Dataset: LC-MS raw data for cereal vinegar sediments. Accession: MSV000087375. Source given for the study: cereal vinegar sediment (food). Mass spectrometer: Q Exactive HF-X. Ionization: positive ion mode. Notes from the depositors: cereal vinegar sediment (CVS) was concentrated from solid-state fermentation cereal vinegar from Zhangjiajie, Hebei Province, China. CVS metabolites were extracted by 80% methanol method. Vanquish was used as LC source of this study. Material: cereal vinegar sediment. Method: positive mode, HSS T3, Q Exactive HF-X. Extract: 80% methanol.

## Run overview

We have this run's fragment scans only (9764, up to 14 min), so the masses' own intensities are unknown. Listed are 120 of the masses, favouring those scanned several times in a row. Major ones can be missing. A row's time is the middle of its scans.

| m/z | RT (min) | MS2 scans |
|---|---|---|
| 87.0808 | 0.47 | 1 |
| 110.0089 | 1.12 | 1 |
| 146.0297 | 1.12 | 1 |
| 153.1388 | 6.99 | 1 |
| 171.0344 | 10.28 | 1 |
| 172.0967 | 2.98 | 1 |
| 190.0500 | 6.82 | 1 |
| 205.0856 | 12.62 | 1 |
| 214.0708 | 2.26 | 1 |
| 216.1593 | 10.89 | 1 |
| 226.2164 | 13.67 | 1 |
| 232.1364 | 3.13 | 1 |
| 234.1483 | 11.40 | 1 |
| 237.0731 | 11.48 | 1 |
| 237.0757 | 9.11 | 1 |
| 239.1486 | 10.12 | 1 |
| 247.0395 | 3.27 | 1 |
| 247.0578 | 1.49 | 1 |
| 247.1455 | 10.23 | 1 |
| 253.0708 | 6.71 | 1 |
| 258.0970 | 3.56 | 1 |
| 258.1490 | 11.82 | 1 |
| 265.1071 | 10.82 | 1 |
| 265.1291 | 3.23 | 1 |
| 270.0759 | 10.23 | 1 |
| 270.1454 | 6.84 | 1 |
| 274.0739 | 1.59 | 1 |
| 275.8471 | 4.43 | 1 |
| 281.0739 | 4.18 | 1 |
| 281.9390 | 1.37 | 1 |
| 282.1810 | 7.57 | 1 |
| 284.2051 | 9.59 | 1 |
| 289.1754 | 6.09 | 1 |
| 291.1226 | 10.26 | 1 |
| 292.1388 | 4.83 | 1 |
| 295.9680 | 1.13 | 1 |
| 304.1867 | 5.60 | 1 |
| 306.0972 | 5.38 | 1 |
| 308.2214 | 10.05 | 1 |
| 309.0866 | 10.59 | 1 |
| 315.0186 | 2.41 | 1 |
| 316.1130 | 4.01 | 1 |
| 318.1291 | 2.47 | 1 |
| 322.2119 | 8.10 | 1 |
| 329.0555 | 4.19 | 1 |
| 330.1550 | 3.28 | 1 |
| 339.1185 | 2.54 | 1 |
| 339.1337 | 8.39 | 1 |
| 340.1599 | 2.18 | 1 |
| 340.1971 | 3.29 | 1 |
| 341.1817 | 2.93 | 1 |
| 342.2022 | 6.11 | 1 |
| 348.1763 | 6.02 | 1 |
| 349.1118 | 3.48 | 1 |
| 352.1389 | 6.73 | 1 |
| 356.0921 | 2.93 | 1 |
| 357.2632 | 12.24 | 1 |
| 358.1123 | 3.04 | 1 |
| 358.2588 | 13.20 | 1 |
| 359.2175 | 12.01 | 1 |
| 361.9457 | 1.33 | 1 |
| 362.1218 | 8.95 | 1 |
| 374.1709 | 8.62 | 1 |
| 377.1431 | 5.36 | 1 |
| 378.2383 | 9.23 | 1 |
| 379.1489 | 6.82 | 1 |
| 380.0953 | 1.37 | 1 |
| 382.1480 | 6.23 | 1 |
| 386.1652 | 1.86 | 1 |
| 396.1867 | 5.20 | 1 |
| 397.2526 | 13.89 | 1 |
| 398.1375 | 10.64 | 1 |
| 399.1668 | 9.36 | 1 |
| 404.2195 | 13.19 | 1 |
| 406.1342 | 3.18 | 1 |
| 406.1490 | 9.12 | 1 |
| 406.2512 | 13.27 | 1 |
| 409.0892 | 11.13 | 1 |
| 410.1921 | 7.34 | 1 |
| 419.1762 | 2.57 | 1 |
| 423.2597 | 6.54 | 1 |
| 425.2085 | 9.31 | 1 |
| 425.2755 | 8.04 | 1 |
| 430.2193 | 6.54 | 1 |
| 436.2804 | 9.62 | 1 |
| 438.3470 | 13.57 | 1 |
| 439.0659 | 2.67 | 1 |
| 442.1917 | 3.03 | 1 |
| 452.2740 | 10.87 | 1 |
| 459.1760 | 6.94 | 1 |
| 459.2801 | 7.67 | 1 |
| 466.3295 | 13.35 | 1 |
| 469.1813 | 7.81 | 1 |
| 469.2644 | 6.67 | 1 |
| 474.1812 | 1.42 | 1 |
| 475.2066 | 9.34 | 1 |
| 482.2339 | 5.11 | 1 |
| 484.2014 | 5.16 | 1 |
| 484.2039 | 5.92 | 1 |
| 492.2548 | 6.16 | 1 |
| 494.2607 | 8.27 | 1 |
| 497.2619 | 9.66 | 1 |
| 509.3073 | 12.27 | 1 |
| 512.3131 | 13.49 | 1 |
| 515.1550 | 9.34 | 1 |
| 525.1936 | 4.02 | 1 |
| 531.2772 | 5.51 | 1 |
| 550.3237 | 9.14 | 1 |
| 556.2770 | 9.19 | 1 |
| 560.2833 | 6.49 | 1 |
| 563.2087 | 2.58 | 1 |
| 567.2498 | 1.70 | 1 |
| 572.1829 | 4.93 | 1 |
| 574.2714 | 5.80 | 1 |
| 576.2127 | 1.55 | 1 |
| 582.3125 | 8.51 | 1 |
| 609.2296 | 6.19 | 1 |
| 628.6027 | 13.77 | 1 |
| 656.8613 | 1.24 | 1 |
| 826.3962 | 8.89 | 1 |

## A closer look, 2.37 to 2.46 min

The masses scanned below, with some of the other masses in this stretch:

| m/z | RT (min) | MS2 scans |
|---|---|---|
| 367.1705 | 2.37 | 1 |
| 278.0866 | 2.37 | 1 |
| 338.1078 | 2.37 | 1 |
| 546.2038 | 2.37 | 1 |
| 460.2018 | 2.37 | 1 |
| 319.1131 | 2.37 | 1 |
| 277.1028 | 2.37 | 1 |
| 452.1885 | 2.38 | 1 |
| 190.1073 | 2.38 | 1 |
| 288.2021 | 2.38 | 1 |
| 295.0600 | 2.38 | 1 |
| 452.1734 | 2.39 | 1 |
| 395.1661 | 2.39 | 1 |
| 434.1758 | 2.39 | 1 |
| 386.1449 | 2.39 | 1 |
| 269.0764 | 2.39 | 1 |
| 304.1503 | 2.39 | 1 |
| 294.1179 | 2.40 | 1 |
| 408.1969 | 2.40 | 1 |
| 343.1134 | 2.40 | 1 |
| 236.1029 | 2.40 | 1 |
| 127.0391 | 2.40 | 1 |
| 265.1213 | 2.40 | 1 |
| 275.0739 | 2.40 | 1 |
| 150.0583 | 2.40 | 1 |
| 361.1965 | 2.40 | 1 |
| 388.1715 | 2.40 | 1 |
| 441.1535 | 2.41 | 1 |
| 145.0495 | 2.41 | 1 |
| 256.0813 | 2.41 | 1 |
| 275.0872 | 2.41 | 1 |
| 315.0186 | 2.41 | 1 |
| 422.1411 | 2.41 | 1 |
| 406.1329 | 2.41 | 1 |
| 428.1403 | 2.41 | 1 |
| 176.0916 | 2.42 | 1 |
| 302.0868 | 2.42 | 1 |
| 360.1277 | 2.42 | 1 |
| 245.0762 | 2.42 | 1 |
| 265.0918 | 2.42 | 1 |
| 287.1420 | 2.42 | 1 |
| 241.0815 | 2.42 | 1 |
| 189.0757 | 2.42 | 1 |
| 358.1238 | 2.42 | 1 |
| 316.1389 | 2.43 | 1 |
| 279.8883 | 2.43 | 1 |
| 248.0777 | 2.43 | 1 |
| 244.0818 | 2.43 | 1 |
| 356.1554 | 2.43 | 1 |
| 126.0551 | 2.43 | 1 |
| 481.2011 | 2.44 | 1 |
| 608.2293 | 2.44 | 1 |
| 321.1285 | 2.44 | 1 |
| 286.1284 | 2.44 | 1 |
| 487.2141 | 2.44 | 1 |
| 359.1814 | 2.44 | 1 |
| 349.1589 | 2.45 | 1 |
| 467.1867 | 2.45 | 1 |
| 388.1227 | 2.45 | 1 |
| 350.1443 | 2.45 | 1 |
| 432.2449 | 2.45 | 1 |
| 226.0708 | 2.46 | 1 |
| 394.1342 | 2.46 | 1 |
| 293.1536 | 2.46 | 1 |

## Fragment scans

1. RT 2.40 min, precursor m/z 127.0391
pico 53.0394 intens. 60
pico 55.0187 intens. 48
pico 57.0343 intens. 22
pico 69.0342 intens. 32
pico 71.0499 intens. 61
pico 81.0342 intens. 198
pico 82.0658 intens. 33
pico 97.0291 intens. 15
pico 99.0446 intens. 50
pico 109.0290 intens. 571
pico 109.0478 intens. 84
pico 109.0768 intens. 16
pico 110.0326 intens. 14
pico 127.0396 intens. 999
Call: Ion formula C6H7O3+; adduct and structure open. (p = 1.00).
Peak assignments: m/z 53.0394 C4H5+ (C2H2O3 lost) | m/z 55.0187 C3H3O+ (C3H4O2 lost) | m/z 69.0342 C4H5O+ (C2H2O2 lost) | m/z 71.0499 C4H7O+ (C2O2 lost) | m/z 81.0342 C5H5O+ (CH2O2 lost) | m/z 99.0446 C5H7O2+ (CO lost) | m/z 109.0290 C6H5O2+ (H2O lost) | m/z 127.0396 C6H7O3+ (precursor)

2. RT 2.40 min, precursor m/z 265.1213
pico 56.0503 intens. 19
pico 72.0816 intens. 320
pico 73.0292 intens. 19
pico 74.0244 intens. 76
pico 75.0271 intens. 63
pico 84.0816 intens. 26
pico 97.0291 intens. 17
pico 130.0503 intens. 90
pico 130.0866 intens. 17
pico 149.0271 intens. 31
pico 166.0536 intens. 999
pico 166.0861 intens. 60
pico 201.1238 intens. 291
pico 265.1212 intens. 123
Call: Tentatively CC(C)C(N)C(=O)NC(CC[S+](C)[O-])C(=O)O or a related isomer (C10H20N2O4S, [M+H]+). (p = 0.51).
Peak assignments: m/z 72.0816 C4H10N+ | m/z 74.0244 C2H4NO2+ | m/z 75.0271 C3H7S+ | m/z 130.0503 C5H8NO3+ | m/z 166.0536 C5H12NO3S+ (C5H9NO lost) | m/z 166.0861 C9H12NO2+ | m/z 201.1238 C9H17N2O3+ (CH4OS lost) | m/z 265.1212 C10H21N2O4S+ (precursor)
Ranked candidates for C10H20N2O4S [M+H]+: 0.32 CC(C)C(N)C(=O)NC(CC[S+](C)[O-])C(=O)O | 0.68 not listed

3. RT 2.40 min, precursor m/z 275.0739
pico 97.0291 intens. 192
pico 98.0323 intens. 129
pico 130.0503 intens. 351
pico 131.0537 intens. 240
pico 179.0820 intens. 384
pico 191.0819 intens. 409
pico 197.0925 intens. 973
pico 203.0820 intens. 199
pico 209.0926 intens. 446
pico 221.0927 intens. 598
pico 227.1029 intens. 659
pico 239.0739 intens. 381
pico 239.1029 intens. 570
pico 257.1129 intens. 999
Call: Low-mass fragments fit 130.0503 C5H8NO3+, 97.0291 C5H5O2+.

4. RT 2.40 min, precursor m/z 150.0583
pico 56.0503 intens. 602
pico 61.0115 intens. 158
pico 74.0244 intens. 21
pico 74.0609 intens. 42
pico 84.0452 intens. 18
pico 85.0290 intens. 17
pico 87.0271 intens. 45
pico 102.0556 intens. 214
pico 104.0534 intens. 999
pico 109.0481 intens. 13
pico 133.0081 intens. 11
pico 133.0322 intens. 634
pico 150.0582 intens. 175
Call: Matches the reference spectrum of Methionine. Formula C5H11NO2S, ion [M+H]+, structure CSCCC(N)C(=O)O.
Peak assignments: m/z 56.0503 C3H6N+ (C2H6O2S lost) | m/z 61.0115 C2H5S+ (C3H7NO2 lost) | m/z 74.0244 C2H4NO2+ (C3H8S lost) | m/z 74.0609 C3H8NO+ (C2H4OS lost) | m/z 84.0452 C4H6NO+ | m/z 85.0290 C4H5O2+ | m/z 87.0271 C4H7S+ (CH5NO2 lost) | m/z 102.0556 C4H8NO2+ (CH4S lost) | m/z 104.0534 C4H10NS+ (CH2O2 lost) | m/z 133.0322 C5H9O2S+ (NH3 lost) | m/z 150.0582 C5H12NO2S+ (precursor)

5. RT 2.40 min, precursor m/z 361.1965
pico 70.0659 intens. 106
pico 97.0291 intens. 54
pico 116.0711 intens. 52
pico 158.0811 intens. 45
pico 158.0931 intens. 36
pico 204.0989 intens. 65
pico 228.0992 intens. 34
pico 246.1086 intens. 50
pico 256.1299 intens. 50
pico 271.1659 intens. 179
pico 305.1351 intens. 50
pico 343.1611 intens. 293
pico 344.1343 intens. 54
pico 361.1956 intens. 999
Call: Precursor loses C4H8 to 305.1351. Low-mass fragments fit 158.0931 C6H12N3O2+, 116.0711 C5H10NO2+, 97.0291 C5H5O2+, 70.0659 C4H8N+.

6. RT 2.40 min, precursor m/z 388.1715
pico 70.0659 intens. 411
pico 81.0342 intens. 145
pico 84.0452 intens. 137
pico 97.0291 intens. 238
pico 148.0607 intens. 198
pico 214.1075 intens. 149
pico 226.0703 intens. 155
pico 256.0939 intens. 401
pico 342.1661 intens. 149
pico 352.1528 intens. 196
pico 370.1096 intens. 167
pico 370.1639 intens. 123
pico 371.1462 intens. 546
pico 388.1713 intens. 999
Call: Ion formula C16H26N3O8+; adduct and structure open. (p = 0.96).
Peak assignments: m/z 70.0659 C4H8N+ | m/z 81.0342 C5H5O+ | m/z 84.0452 C4H6NO+ | m/z 97.0291 C5H5O2+ | m/z 148.0607 C5H10NO4+ | m/z 214.1075 C10H16NO4+ | m/z 256.0939 C10H14N3O5+ | m/z 352.1528 C16H22N3O6+ (2 H2O lost) | m/z 370.1639 C16H24N3O7+ (H2O lost) | m/z 371.1462 C16H23N2O8+ (NH3 lost) | m/z 388.1713 C16H26N3O8+ (precursor)

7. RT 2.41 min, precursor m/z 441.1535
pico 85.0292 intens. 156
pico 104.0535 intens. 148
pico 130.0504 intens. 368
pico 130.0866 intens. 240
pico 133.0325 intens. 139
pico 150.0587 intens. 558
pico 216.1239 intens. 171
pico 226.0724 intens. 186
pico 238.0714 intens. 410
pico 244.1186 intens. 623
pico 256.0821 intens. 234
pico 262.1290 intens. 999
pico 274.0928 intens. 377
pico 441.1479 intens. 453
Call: Low-mass fragments fit 130.0866 C6H12NO2+, 130.0504 C5H8NO3+, 85.0292 C4H5O2+. Tentative formulas, best first: C16H29N2O10S+ 0.15.

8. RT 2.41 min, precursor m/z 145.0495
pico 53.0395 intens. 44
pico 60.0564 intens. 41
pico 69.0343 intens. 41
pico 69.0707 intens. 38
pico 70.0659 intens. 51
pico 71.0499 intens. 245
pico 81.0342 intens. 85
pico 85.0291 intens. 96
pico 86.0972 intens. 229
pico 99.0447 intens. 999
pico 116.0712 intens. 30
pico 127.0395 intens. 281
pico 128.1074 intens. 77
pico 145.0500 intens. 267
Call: Precursor ion composition C6H9O4+; no structure assigned.
Peak assignments: m/z 53.0395 C4H5+ (C2H4O4 lost) | m/z 69.0343 C4H5O+ (C2H4O3 lost) | m/z 71.0499 C4H7O+ (C2H2O3 lost) | m/z 81.0342 C5H5O+ (CH2O2 + H2O lost) | m/z 85.0291 C4H5O2+ (C2H4O2 lost) | m/z 99.0447 C5H7O2+ (CH2O2 lost) | m/z 127.0395 C6H7O3+ (H2O lost) | m/z 145.0500 C6H9O4+ (precursor)

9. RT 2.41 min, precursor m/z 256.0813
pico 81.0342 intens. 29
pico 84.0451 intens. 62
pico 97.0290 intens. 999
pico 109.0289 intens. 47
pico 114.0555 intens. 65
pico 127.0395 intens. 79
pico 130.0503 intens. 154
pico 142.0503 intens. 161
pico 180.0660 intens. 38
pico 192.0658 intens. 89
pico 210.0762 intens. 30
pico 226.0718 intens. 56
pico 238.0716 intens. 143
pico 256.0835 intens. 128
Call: Ion formula C11H14NO6+; adduct and structure open. (p = 0.99). Class: Carboxylic acids and derivatives.
Peak assignments: m/z 84.0451 C4H6NO+ | m/z 97.0290 C5H5O2+ | m/z 109.0289 C6H5O2+ | m/z 114.0555 C5H8NO2+ | m/z 127.0395 C6H7O3+ | m/z 130.0503 C5H8NO3+ | m/z 142.0503 C6H8NO3+ | m/z 192.0658 C10H10NO3+ (CH2O2 + H2O lost) | m/z 226.0718 C10H12NO5+ (CH2O lost) | m/z 238.0716 C11H12NO5+ (H2O lost) | m/z 256.0835 C11H14NO6+ (precursor)

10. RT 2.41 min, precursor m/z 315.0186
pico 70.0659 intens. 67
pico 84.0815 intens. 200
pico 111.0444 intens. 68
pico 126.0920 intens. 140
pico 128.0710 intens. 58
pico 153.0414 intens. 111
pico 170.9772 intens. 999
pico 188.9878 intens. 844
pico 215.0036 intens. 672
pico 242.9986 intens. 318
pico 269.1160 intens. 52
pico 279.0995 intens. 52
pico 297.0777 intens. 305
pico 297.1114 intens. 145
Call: Low-mass fragments fit 111.0444 C6H7O2+, 84.0815 C5H10N+, 70.0659 C4H8N+.

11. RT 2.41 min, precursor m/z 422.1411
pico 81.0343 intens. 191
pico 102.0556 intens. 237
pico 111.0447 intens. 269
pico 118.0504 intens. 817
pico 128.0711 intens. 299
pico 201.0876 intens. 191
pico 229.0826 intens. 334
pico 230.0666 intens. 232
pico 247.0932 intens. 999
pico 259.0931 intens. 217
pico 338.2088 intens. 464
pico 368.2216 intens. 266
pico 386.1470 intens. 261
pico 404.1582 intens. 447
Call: C15H24N3O11+; most likely C15H23N3O11 as [M+H]+. No structure assigned. (p = 0.91).
Peak assignments: m/z 81.0343 C5H5O+ | m/z 102.0556 C4H8NO2+ | m/z 111.0447 C6H7O2+ | m/z 118.0504 C4H8NO3+ | m/z 128.0711 C6H10NO2+ | m/z 201.0876 C8H13N2O4+ | m/z 229.0826 C9H13N2O5+ | m/z 230.0666 C9H12NO6+ | m/z 247.0932 C9H15N2O6+ | m/z 259.0931 C10H15N2O6+

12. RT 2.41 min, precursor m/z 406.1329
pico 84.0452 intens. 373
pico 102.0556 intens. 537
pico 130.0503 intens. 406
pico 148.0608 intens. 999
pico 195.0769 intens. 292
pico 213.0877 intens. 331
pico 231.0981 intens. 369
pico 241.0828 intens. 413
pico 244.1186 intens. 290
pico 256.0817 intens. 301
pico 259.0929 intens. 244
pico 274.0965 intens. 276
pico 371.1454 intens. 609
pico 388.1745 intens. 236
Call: Low-mass fragments fit 130.0503 C5H8NO3+, 102.0556 C4H8NO2+, 84.0452 C4H6NO+.

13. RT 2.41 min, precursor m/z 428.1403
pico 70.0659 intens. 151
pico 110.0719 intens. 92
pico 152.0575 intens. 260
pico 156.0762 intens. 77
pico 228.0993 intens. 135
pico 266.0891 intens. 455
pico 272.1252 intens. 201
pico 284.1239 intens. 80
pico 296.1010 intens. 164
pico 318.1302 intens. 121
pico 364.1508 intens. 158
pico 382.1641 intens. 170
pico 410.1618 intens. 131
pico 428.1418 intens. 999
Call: Precursor loses C6H10O5 to 266.0891. Low-mass fragments fit 110.0719 C5H8N3+, 70.0659 C4H8N+.

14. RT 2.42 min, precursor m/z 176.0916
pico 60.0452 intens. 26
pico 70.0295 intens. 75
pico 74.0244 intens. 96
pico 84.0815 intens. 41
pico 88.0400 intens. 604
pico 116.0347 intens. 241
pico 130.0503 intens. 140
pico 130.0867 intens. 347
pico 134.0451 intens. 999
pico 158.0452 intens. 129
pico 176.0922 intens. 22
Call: C7H14NO4+; most likely C7H13NO4 as [M+H]+. No structure assigned. (p = 1.00).
Peak assignments: m/z 70.0295 C3H4NO+ | m/z 74.0244 C2H4NO2+ | m/z 84.0815 C5H10N+ (C2H4O4 lost) | m/z 88.0400 C3H6NO2+ (C4H8O2 lost) | m/z 116.0347 C4H6NO3+ (C3H8O lost) | m/z 130.0503 C5H8NO3+ (C2H6O lost) | m/z 130.0867 C6H12NO2+ (CH2O2 lost) | m/z 134.0451 C4H8NO4+ (C3H6 lost) | m/z 176.0922 C7H14NO4+ (precursor)
Ranked candidates for C7H13NO4 [M+H]+: 0.18 2-(propan-2-ylamino)butanedioic acid, CC(C)NC(CC(=O)O)C(=O)O | 0.82 not listed

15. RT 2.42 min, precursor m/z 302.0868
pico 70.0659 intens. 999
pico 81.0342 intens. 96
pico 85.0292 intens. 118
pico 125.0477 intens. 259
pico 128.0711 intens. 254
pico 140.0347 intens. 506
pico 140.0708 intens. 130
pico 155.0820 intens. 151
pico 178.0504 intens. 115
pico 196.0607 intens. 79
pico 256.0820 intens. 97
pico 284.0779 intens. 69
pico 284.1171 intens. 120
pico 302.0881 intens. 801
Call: Ion formula C12H16NO8+; adduct and structure open. (p = 0.98).
Peak assignments: m/z 70.0659 C4H8N+ | m/z 81.0342 C5H5O+ | m/z 85.0292 C4H5O2+ | m/z 125.0477 C6H7NO2+• | m/z 128.0711 C6H10NO2+ | m/z 140.0347 C6H6NO3+ | m/z 140.0708 C7H10NO2+ | m/z 178.0504 C9H8NO3+ | m/z 196.0607 C9H10NO4+ | m/z 256.0820 C11H14NO6+ (CH2O2 lost) | m/z 284.0779 C12H14NO7+ (H2O lost) | m/z 302.0881 C12H16NO8+ (precursor)

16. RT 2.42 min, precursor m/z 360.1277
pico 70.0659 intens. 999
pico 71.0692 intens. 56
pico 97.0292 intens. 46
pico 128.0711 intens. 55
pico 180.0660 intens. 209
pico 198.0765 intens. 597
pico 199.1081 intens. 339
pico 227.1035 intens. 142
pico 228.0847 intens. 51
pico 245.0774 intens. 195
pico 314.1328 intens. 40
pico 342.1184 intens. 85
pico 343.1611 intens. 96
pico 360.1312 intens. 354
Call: Precursor loses C6H10O5 to 198.0765, C6H12O6 to 180.0660. Low-mass fragments fit 128.0711 C6H10NO2+, 70.0659 C4H8N+.

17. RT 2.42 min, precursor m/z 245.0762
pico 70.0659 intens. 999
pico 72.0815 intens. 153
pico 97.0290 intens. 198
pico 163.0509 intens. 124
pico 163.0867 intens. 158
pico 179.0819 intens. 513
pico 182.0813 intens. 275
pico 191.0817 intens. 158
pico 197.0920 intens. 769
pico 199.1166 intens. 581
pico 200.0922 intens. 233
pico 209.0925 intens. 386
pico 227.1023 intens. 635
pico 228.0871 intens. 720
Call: Low-mass fragments fit 97.0290 C5H5O2+, 72.0815 C4H10N+, 70.0659 C4H8N+.

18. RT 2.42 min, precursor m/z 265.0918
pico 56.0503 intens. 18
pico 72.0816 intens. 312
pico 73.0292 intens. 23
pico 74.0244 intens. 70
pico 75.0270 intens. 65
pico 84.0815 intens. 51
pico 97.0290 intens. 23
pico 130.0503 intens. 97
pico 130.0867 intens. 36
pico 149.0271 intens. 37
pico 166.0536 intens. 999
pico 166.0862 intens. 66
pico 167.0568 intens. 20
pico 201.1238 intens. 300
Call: Low-mass fragments fit 130.0503 C5H8NO3+, 84.0815 C5H10N+, 74.0244 C2H4NO2+, 72.0816 C4H10N+.

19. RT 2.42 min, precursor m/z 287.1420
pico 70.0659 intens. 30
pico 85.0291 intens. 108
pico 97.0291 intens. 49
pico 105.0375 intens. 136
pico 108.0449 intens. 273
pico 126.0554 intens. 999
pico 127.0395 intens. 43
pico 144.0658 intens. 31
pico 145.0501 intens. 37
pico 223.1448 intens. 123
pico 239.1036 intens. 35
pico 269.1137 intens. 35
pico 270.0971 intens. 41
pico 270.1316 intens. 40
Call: Tentative formulas, best first: C13H23N2O3S+ 0.63. If right, neutral C13H22N2O3S, [M+H]+. Under C13H23N2O3S+: assigned product ions: 223.1448 C12H19N2O2+, 127.0395 C6H7O3+, 126.0554 C6H8NO2+, 108.0449 C6H6NO+, 105.0375 C4H9OS+, 97.0291 C5H5O2+, 85.0291 C4H5O2+.

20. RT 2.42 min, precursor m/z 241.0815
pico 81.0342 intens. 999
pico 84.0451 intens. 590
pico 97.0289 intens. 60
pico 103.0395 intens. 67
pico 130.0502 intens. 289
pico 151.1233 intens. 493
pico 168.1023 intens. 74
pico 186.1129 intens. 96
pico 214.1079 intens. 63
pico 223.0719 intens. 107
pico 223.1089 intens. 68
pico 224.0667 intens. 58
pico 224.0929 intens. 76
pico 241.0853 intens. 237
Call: Ion formula C10H13N2O5+; adduct and structure open. (p = 0.99). Class: Carboxylic acids and derivatives.
Peak assignments: m/z 81.0342 C5H5O+ | m/z 84.0451 C4H6NO+ | m/z 97.0289 C5H5O2+ | m/z 103.0395 C4H7O3+ | m/z 130.0502 C5H8NO3+ | m/z 223.0719 C10H11N2O4+ (H2O lost) | m/z 241.0853 C10H13N2O5+ (precursor)

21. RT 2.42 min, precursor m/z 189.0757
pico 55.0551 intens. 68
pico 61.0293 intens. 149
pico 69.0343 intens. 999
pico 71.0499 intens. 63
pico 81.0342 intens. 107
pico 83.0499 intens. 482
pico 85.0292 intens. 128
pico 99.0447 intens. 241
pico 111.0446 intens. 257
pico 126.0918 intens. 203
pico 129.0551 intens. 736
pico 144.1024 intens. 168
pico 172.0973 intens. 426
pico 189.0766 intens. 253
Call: Ion formula C8H13O5+; adduct and structure open. (p = 1.00).
Peak assignments: m/z 55.0551 C4H7+ | m/z 61.0293 C2H5O2+ | m/z 69.0343 C4H5O+ | m/z 71.0499 C4H7O+ | m/z 81.0342 C5H5O+ | m/z 83.0499 C5H7O+ | m/z 85.0292 C4H5O2+ | m/z 99.0447 C5H7O2+ (C3H6O3 lost) | m/z 111.0446 C6H7O2+ (C2H6O3 lost) | m/z 129.0551 C6H9O3+ (C2H4O2 lost) | m/z 189.0766 C8H13O5+ (precursor)

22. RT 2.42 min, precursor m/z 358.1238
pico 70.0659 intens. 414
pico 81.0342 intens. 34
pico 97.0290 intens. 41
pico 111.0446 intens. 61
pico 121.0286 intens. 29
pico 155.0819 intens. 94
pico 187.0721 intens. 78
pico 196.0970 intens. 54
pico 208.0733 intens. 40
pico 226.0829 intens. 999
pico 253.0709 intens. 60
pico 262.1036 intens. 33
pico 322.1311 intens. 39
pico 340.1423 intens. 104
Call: Reads as calcium adduct ion (CaC14H26N2O4S+). (p = 0.52)

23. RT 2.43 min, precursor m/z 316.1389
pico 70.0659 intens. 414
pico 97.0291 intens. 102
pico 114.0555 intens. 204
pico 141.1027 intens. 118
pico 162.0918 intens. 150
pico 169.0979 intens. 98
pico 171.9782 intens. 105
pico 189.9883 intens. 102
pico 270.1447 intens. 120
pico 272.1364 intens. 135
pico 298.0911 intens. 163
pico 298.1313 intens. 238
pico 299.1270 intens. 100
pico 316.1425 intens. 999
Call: Low-mass fragments fit 169.0979 C8H13N2O2+, 141.1027 C7H13N2O+, 114.0555 C5H8NO2+, 97.0291 C5H5O2+, 70.0659 C4H8N+.

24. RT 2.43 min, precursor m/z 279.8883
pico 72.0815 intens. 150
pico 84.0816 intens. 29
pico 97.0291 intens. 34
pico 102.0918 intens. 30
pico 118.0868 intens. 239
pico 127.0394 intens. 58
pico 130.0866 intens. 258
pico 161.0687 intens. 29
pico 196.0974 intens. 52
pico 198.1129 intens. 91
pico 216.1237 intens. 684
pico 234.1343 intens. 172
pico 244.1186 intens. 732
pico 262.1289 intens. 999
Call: Low-mass fragments fit 72.0815 C4H10N+.

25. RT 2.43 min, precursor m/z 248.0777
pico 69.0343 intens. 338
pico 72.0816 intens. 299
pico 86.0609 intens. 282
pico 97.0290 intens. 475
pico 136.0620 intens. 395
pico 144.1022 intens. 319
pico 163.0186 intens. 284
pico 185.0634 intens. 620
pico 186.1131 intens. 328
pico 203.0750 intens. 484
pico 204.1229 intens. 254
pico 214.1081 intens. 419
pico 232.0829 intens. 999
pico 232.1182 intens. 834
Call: Low-mass fragments fit 144.1022 C7H14NO2+, 136.0620 C5H6N5+, 97.0290 C5H5O2+, 86.0609 C4H8NO+, 72.0816 C4H10N+, 69.0343 C4H5O+.

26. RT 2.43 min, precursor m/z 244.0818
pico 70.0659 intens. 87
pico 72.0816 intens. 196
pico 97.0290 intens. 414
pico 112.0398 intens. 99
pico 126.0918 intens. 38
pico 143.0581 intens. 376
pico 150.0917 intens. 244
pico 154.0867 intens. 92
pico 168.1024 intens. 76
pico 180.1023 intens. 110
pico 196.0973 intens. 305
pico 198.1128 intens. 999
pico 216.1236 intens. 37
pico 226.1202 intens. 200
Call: Tentative composition C10H14NO6+. Another ion of the same compound would help confirm this.

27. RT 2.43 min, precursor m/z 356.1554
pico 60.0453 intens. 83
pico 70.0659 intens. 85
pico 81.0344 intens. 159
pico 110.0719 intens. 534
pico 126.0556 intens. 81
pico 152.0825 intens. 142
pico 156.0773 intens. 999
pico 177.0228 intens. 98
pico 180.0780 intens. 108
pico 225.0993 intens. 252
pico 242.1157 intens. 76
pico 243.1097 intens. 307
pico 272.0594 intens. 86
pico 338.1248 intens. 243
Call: Low-mass fragments fit 156.0773 C6H10N3O2+, 152.0825 C7H10N3O+, 126.0556 C6H8NO2+, 110.0719 C5H8N3+, 81.0344 C5H5O+, 70.0659 C4H8N+.

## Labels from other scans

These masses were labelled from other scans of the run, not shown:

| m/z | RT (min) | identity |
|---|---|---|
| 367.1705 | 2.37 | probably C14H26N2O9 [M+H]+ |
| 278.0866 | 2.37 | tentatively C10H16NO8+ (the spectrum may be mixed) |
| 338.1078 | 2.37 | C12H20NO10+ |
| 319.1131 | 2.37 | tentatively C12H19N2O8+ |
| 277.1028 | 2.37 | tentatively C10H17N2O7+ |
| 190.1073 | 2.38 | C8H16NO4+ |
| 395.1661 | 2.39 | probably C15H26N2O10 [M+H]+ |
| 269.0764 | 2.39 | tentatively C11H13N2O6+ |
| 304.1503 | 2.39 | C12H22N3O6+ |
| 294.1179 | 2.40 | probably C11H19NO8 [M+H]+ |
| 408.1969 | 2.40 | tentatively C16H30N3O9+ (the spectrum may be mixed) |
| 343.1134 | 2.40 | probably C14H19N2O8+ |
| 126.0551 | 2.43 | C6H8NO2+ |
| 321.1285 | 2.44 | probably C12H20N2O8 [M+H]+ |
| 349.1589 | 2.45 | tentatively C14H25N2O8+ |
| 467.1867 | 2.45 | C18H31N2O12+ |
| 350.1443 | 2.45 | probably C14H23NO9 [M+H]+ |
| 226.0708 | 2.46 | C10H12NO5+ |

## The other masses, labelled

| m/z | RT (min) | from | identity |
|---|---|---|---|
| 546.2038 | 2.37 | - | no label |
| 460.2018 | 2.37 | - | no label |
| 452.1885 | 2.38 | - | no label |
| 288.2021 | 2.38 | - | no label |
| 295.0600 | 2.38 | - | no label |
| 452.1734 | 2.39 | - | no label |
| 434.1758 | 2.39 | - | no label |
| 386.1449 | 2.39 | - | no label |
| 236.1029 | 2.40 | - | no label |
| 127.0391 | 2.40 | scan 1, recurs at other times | C6H7O3+ (perhaps background, or a peak's tail) |
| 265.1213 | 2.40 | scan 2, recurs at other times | tentatively CC(C)C(N)C(=O)NC(CC[S+](C)[O-])C(=O)O or an isomer, C10H20N2O4S [M+H]+ (perhaps background, or a peak's tail) |
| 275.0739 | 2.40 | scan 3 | no label |
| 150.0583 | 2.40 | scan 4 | putatively Methionine, C5H11NO2S [M+H]+ |
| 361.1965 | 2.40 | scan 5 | no label |
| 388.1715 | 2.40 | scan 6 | C16H26N3O8+ |
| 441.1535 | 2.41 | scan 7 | no label |
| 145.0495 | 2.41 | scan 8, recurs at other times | C6H9O4+ (perhaps background, or a peak's tail) |
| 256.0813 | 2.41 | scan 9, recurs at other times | C11H14NO6+ (perhaps background, or a peak's tail) |
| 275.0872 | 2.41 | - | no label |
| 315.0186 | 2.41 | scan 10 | no label |
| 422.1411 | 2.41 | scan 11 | probably C15H23N3O11 [M+H]+ |
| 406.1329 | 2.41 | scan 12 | no label |
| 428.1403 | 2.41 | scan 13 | no label |
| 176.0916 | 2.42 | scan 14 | probably C7H13NO4 [M+H]+ |
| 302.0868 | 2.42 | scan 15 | C12H16NO8+ |
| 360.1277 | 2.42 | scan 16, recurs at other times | no label (perhaps background, or a peak's tail) |
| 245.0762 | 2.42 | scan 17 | no label |
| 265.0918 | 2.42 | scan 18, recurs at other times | no label (perhaps background, or a peak's tail) |
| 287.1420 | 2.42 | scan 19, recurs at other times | no label (perhaps background, or a peak's tail) |
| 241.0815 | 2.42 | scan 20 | C10H13N2O5+ |
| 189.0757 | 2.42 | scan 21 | C8H13O5+ |
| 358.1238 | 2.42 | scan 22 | probably a calcium adduct ion |
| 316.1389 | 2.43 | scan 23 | no label |
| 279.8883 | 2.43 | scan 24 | no label |
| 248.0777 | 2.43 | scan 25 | no label |
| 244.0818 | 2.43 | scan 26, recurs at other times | tentatively C10H14NO6+ (perhaps background, or a peak's tail) |
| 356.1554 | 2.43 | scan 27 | no label |
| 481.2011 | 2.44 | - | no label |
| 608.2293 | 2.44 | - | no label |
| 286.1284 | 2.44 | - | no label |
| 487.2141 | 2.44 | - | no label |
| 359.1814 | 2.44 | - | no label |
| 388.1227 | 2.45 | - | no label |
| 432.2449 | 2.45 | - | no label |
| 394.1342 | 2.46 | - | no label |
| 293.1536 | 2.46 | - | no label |